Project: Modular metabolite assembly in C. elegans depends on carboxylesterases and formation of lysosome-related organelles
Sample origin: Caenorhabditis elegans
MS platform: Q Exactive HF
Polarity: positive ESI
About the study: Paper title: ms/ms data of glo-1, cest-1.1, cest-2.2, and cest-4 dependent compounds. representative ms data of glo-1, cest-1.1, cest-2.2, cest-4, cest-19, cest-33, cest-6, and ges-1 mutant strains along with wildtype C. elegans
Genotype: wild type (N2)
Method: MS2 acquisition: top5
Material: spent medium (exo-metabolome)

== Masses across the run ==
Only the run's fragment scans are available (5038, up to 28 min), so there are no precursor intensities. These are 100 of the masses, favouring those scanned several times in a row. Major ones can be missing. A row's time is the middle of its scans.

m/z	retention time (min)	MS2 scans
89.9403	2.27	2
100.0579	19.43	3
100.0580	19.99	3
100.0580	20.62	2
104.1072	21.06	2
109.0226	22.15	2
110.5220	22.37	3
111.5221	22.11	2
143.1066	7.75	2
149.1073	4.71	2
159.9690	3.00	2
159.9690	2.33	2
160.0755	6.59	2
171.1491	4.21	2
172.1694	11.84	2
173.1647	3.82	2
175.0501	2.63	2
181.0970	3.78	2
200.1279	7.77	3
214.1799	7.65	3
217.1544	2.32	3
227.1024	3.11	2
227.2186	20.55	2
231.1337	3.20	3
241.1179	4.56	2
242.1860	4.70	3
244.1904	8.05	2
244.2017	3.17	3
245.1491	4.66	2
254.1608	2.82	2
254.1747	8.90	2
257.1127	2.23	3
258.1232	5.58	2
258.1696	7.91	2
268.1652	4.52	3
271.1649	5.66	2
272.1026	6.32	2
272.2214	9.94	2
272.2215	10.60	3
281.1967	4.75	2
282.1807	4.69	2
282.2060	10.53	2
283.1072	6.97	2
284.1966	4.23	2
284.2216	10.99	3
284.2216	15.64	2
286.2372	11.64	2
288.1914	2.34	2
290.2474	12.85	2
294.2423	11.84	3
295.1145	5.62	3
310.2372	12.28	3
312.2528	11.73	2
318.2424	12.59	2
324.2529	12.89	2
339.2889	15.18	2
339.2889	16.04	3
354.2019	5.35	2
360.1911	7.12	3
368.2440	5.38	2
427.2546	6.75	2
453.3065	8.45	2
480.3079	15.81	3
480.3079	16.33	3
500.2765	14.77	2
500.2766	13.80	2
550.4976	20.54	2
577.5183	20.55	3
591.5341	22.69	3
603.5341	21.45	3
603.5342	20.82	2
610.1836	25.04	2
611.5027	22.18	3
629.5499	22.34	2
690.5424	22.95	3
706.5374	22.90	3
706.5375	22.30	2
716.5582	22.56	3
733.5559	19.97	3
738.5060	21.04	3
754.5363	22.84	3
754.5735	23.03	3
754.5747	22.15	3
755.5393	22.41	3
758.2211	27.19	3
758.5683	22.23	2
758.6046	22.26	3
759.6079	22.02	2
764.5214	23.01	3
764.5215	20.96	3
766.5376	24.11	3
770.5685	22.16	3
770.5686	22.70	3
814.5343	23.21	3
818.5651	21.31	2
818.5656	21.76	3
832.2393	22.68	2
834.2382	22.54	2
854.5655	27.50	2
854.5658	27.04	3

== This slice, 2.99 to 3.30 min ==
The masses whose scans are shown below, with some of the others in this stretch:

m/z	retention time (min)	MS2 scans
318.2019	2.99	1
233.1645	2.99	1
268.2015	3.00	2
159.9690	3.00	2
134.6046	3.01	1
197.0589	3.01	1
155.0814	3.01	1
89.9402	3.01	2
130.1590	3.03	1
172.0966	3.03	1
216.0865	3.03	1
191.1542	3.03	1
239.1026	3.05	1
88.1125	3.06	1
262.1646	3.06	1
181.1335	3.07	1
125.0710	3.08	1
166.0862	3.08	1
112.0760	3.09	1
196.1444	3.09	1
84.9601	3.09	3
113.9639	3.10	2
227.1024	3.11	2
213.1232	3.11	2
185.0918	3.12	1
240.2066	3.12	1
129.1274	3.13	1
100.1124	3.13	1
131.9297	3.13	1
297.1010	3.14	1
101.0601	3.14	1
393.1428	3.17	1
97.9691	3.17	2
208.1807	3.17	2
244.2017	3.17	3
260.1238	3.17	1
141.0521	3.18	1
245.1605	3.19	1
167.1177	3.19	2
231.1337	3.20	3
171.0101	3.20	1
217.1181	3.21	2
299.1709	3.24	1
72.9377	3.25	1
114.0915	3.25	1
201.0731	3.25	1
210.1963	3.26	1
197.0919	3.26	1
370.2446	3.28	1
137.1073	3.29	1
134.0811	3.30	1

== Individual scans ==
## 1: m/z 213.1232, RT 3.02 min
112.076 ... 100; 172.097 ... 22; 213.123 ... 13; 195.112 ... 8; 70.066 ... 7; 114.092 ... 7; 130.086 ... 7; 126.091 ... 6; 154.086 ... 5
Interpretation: Ion formula C10H17N2O3+; adduct and structure open.
Assigned peaks:
  213.123: C10H17N2O3+ (precursor)
  172.097: C8H14NO3+ loss of C2H3N
  154.086: C8H12NO2+ loss of C2H5NO
  130.086: C6H12NO2+ loss of C4H5NO
  126.091: C7H12NO+ loss of C3H5NO2
  114.092: C6H12NO+ loss of C4H5NO2
  112.076: C6H10NO+
  70.066: C4H8N+

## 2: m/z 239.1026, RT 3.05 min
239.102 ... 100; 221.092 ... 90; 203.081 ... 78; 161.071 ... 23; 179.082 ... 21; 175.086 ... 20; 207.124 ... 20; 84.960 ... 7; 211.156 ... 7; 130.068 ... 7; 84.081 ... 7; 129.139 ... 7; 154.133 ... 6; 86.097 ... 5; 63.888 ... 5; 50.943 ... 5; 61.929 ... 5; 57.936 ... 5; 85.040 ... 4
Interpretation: C11H15N2O4+; most likely C11H14N2O4 as [M+H]+. No structure assigned.
Assigned peaks:
  239.102: C11H15N2O4+ (precursor)
  221.092: C11H13N2O3+ loss of H2O
  203.081: C11H11N2O2+ loss of 2 H2O
  179.082: C9H11N2O2+ loss of C2H4O2
  175.086: C10H11N2O+ loss of CH2O2 + H2O
  161.071: C9H9N2O+ loss of C2H6O3
  86.097: C5H12N+
  85.040: C3H5N2O+
  84.081: C5H10N+

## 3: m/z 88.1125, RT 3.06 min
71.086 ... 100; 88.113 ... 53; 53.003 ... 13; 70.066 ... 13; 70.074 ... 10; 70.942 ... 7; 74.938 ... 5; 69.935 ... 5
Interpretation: Ion formula probably C5H14N+. Class: Organonitrogen compounds.
Assigned peaks:
  88.113: C5H14N+ (precursor)
  71.086: C5H11+ loss of NH3

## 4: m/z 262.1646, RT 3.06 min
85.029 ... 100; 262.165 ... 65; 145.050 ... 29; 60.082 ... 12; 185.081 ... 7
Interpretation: Level 3: CAR 5:0;O | C12H23NO5 | [M+H]+.
Assigned peaks:
  262.165: C12H24NO5+ (precursor)
  185.081: C9H13O4+
  145.050: C6H9O4+
  85.029: C4H5O2+
  60.082: C3H10N+

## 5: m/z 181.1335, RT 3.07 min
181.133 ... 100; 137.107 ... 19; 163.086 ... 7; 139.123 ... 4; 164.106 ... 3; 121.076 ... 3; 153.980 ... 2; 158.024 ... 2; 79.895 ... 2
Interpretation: C10H17N2O+; most likely C10H16N2O as [M+H]+. No structure assigned.
Assigned peaks:
  181.133: C10H17N2O+ (precursor)
  139.123: C8H15N2+ loss of C2H2O
  137.107: C8H13N2+ loss of C2H4O
  121.076: C7H9N2+ loss of C3H8O
Candidates for C10H16N2O [M+H]+, with the chance of each:
  3-(2,6-dimethylpyrimidin-4-yl)butan-2-ol, Cc1cc(C(C)C(C)O)nc(C)n1, p=12%
  other, p=88%

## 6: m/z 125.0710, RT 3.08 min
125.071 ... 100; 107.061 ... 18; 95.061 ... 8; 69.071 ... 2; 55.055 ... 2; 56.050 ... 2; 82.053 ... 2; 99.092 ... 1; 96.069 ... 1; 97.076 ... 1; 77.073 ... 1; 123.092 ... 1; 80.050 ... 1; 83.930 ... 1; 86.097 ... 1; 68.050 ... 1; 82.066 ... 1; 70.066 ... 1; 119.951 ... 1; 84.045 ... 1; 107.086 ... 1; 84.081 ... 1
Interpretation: Ion formula C6H9N2O+; adduct and structure open.
Assigned peaks:
  125.071: C6H9N2O+ (precursor)
  107.061: C6H7N2+ loss of H2O
  97.076: C5H9N2+ loss of CO
  95.061: C5H7N2+ loss of CH2O
  84.045: C4H6NO+ loss of C2H3N
  82.066: C5H8N+ loss of HNCO
  80.050: C5H6N+ loss of CH3NO
  70.066: C4H8N+ loss of C2HNO
  69.071: C5H9+ loss of CN2O
  68.050: C4H6N+ loss of C2H3NO
  56.050: C3H6N+ loss of C3H3NO
  55.055: C4H7+ loss of C2H2N2O

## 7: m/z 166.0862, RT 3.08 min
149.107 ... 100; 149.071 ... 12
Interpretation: Ion formula probably C9H12NO2+. Much of the strong signal is not assigned to this ion.

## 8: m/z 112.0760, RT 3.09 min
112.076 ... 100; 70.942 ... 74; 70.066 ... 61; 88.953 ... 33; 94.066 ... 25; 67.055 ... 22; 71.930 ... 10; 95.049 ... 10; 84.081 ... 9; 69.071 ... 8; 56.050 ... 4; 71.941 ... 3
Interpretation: Ion formula C6H10NO+; adduct and structure open.
Assigned peaks:
  112.076: C6H10NO+ (precursor)
  95.049: C6H7O+ loss of NH3
  94.066: C6H8N+ loss of H2O
  84.081: C5H10N+ loss of CO
  70.066: C4H8N+ loss of C2H2O
  69.071: C5H9+ loss of HNCO
  67.055: C5H7+ loss of CH3NO
  56.050: C3H6N+ loss of C3H4O
Candidates for C6H11NO2 [M+H-H2O]+, with the chance of each:
  vigabatrin, C=CC(N)CCC(=O)O, p=17%
  other, p=83%

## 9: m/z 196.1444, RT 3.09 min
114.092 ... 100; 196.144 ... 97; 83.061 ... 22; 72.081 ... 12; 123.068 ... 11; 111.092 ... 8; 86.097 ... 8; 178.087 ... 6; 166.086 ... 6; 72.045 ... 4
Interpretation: Candidate ion formulas, none certain: C10H18N3O+ 0.88. The first would be C10H17N3O as [M+H]+. If C10H18N3O+: assigned ions: 114.092 C6H12NO+, 111.092 C6H11N2+, 86.097 C5H12N+, 83.061 C4H7N2+, 72.081 C4H10N+, 72.045 C3H6NO+. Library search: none.

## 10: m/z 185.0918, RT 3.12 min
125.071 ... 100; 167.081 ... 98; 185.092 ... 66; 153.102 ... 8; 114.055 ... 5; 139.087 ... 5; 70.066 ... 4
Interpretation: C8H13N2O3+; most likely C8H12N2O3 as [M+H]+. No structure assigned.
Assigned peaks:
  185.092: C8H13N2O3+ (precursor)
  167.081: C8H11N2O2+ loss of H2O
  139.087: C7H11N2O+ loss of CH2O2
  125.071: C6H9N2O+ loss of C2H4O2
  114.055: C5H8NO2+ loss of C3H5NO
  70.066: C4H8N+

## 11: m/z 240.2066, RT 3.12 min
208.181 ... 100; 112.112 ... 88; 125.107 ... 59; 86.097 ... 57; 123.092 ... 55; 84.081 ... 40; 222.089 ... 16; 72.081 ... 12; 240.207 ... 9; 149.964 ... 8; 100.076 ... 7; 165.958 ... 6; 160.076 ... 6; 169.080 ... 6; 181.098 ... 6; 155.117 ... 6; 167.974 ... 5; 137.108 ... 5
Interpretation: Losses from the precursor: CH4O to 208.181. Candidate ion formulas, none certain: C13H26N3O+ 0.80. The first would be C13H25N3O as [M+H]+. If C13H26N3O+: fragment formulas: 208.181 C12H22N3+, 155.117 C8H15N2O+, 137.108 C8H13N2+, 125.107 C7H13N2+, 123.092 C7H11N2+, 112.112 C7H14N+, 100.076 C5H10NO+, 86.097 C5H12N+, 84.081 C5H10N+, 72.081 C4H10N+. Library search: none.

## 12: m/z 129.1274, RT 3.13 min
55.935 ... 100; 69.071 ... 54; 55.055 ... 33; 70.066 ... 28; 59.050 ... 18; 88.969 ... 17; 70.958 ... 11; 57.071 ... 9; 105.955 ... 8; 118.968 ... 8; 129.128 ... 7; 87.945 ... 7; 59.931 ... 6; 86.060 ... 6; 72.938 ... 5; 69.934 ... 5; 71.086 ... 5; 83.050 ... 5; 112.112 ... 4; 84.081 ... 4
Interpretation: Low-mass fragments fit 70.066 C4H8N+, 69.071 C5H9+. Often a marker: 70.066 (proline immonium); isomers are possible. No confident formula. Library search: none.

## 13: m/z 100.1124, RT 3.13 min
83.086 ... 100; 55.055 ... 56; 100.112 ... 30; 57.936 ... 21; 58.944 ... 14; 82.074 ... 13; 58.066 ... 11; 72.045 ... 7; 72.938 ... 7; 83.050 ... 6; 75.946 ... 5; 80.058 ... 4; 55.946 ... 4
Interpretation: Ion formula probably C6H14N+. The call may need more than this one scan.
Assigned peaks:
  100.112: C6H14N+ (precursor)
  83.086: C6H11+ loss of NH3
  58.066: C3H8N+ loss of C3H6
  55.055: C4H7+ loss of C2H7N

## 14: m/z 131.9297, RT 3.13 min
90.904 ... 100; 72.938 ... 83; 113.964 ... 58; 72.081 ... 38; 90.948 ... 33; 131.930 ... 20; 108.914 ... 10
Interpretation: Reads as inorganic or metal-containing ion.

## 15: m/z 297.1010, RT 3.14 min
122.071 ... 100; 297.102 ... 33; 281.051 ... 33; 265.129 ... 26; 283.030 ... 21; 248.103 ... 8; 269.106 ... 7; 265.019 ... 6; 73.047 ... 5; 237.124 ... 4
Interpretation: Reads as siloxane background ion.

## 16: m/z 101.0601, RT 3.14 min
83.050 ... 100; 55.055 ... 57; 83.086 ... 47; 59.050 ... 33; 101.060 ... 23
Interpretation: C5H9O2+; most likely C5H8O2 as [M+H]+. No structure assigned. Class: Lactones.
Assigned peaks:
  101.060: C5H9O2+ (precursor)
  83.050: C5H7O+ loss of H2O
  59.050: C3H7O+ loss of C2H2O
  55.055: C4H7+ loss of CH2O2
Candidates for C5H8O2 [M+H]+, with the chance of each:
  5-valerolactone, O=C1CCCCO1, p=31%
  pent-2-enoic acid, CCC=CC(=O)O, p=9%
  4-ethyloxetan-2-one, CCC1CC(=O)O1, p=5%
  other, p=55%

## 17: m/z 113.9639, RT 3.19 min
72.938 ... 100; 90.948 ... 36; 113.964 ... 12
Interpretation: Likely iron adduct ion: FeC2H4NO+.

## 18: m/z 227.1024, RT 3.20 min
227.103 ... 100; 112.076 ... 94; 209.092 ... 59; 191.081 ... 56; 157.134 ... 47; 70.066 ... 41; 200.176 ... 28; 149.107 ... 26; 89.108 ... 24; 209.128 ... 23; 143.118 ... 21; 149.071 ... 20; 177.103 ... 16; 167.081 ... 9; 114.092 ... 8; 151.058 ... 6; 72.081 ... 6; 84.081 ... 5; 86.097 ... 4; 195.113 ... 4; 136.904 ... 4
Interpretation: C10H15N2O4+; most likely C10H14N2O4 as [M+H]+. No structure assigned.
Assigned peaks:
  227.103: C10H15N2O4+ (precursor)
  209.092: C10H13N2O3+ loss of H2O
  191.081: C10H11N2O2+ loss of 2 H2O
  167.081: C8H11N2O2+ loss of C2H4O2
  149.107: C9H13N2+ loss of CH2O4
  149.071: C8H9N2O+ loss of C2H6O3
  143.118: C7H15N2O+ loss of C3O3
  114.092: C6H12NO+
  112.076: C6H10NO+
  86.097: C5H12N+
  84.081: C5H10N+
  72.081: C4H10N+
  70.066: C4H8N+
Candidates for C10H14N2O4 [M+H]+, with the chance of each:
  4-oxo-4-[(2-oxoazepan-3-yl)amino]but-2-enoic acid, O=C(O)C=CC(=O)NC1CCCCNC1=O, p=9%
  O=c1c(CCC(O)O)nc(O)c2n1CCC2, p=3%
  other, p=88%

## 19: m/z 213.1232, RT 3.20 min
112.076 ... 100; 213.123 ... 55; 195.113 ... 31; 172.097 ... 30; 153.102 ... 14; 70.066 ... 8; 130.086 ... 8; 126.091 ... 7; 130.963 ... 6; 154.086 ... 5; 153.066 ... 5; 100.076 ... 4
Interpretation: Ion formula C10H17N2O3+; adduct and structure open.
Assigned peaks:
  213.123: C10H17N2O3+ (precursor)
  195.113: C10H15N2O2+ loss of H2O
  172.097: C8H14NO3+ loss of C2H3N
  154.086: C8H12NO2+ loss of C2H5NO
  153.102: C8H13N2O+ loss of C2H4O2
  153.066: C7H9N2O2+ loss of C3H8O
  130.086: C6H12NO2+ loss of C4H5NO
  126.091: C7H12NO+ loss of C3H5NO2
  112.076: C6H10NO+
  100.076: C5H10NO+
  70.066: C4H8N+

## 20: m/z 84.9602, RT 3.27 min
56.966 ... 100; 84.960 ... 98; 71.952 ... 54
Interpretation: Reads as inorganic or metal-containing ion. This scan alone may not settle the call.

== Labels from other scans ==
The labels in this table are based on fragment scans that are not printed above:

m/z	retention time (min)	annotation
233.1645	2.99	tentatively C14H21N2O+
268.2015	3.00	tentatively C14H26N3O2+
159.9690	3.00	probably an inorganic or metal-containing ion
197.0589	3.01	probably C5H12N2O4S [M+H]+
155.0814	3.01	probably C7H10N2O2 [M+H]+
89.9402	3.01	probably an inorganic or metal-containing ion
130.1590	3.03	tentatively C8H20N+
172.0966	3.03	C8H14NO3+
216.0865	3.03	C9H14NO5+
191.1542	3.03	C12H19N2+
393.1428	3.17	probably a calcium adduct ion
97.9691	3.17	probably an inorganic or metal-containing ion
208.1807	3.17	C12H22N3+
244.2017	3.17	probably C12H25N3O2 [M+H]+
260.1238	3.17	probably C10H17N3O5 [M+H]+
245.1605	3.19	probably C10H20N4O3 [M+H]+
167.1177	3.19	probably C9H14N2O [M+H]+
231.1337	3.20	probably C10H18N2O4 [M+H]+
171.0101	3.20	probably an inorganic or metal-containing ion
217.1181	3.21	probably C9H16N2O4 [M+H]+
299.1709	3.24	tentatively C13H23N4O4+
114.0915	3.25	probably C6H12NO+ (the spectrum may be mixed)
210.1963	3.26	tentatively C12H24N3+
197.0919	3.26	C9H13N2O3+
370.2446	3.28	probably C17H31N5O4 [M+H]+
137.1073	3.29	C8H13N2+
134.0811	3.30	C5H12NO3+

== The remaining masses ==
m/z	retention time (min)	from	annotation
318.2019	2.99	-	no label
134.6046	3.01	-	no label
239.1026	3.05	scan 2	probably C11H14N2O4 [M+H]+
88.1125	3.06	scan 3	tentatively C5H14N+
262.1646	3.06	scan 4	CAR 5:0;O, C12H23NO5 [M+H]+
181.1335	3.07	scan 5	probably C10H16N2O [M+H]+
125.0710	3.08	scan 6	C6H9N2O+
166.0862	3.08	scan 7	tentatively C9H12NO2+ (the spectrum may be mixed)
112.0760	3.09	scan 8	C6H10NO+
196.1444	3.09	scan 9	no label
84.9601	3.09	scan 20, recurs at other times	probably an inorganic or metal-containing ion (perhaps background, or a peak's tail)
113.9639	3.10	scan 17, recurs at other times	probably an iron adduct ion (perhaps background, or a peak's tail)
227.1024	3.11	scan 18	probably C10H14N2O4 [M+H]+
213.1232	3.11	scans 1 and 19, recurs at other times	C10H17N2O3+ (perhaps background, or a peak's tail)
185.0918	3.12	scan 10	probably C8H12N2O3 [M+H]+
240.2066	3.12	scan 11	no label
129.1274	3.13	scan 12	no label
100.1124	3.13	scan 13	tentatively C6H14N+
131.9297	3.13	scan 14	probably an inorganic or metal-containing ion
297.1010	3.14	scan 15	probably a siloxane background ion
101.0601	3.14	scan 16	probably C5H8O2 [M+H]+
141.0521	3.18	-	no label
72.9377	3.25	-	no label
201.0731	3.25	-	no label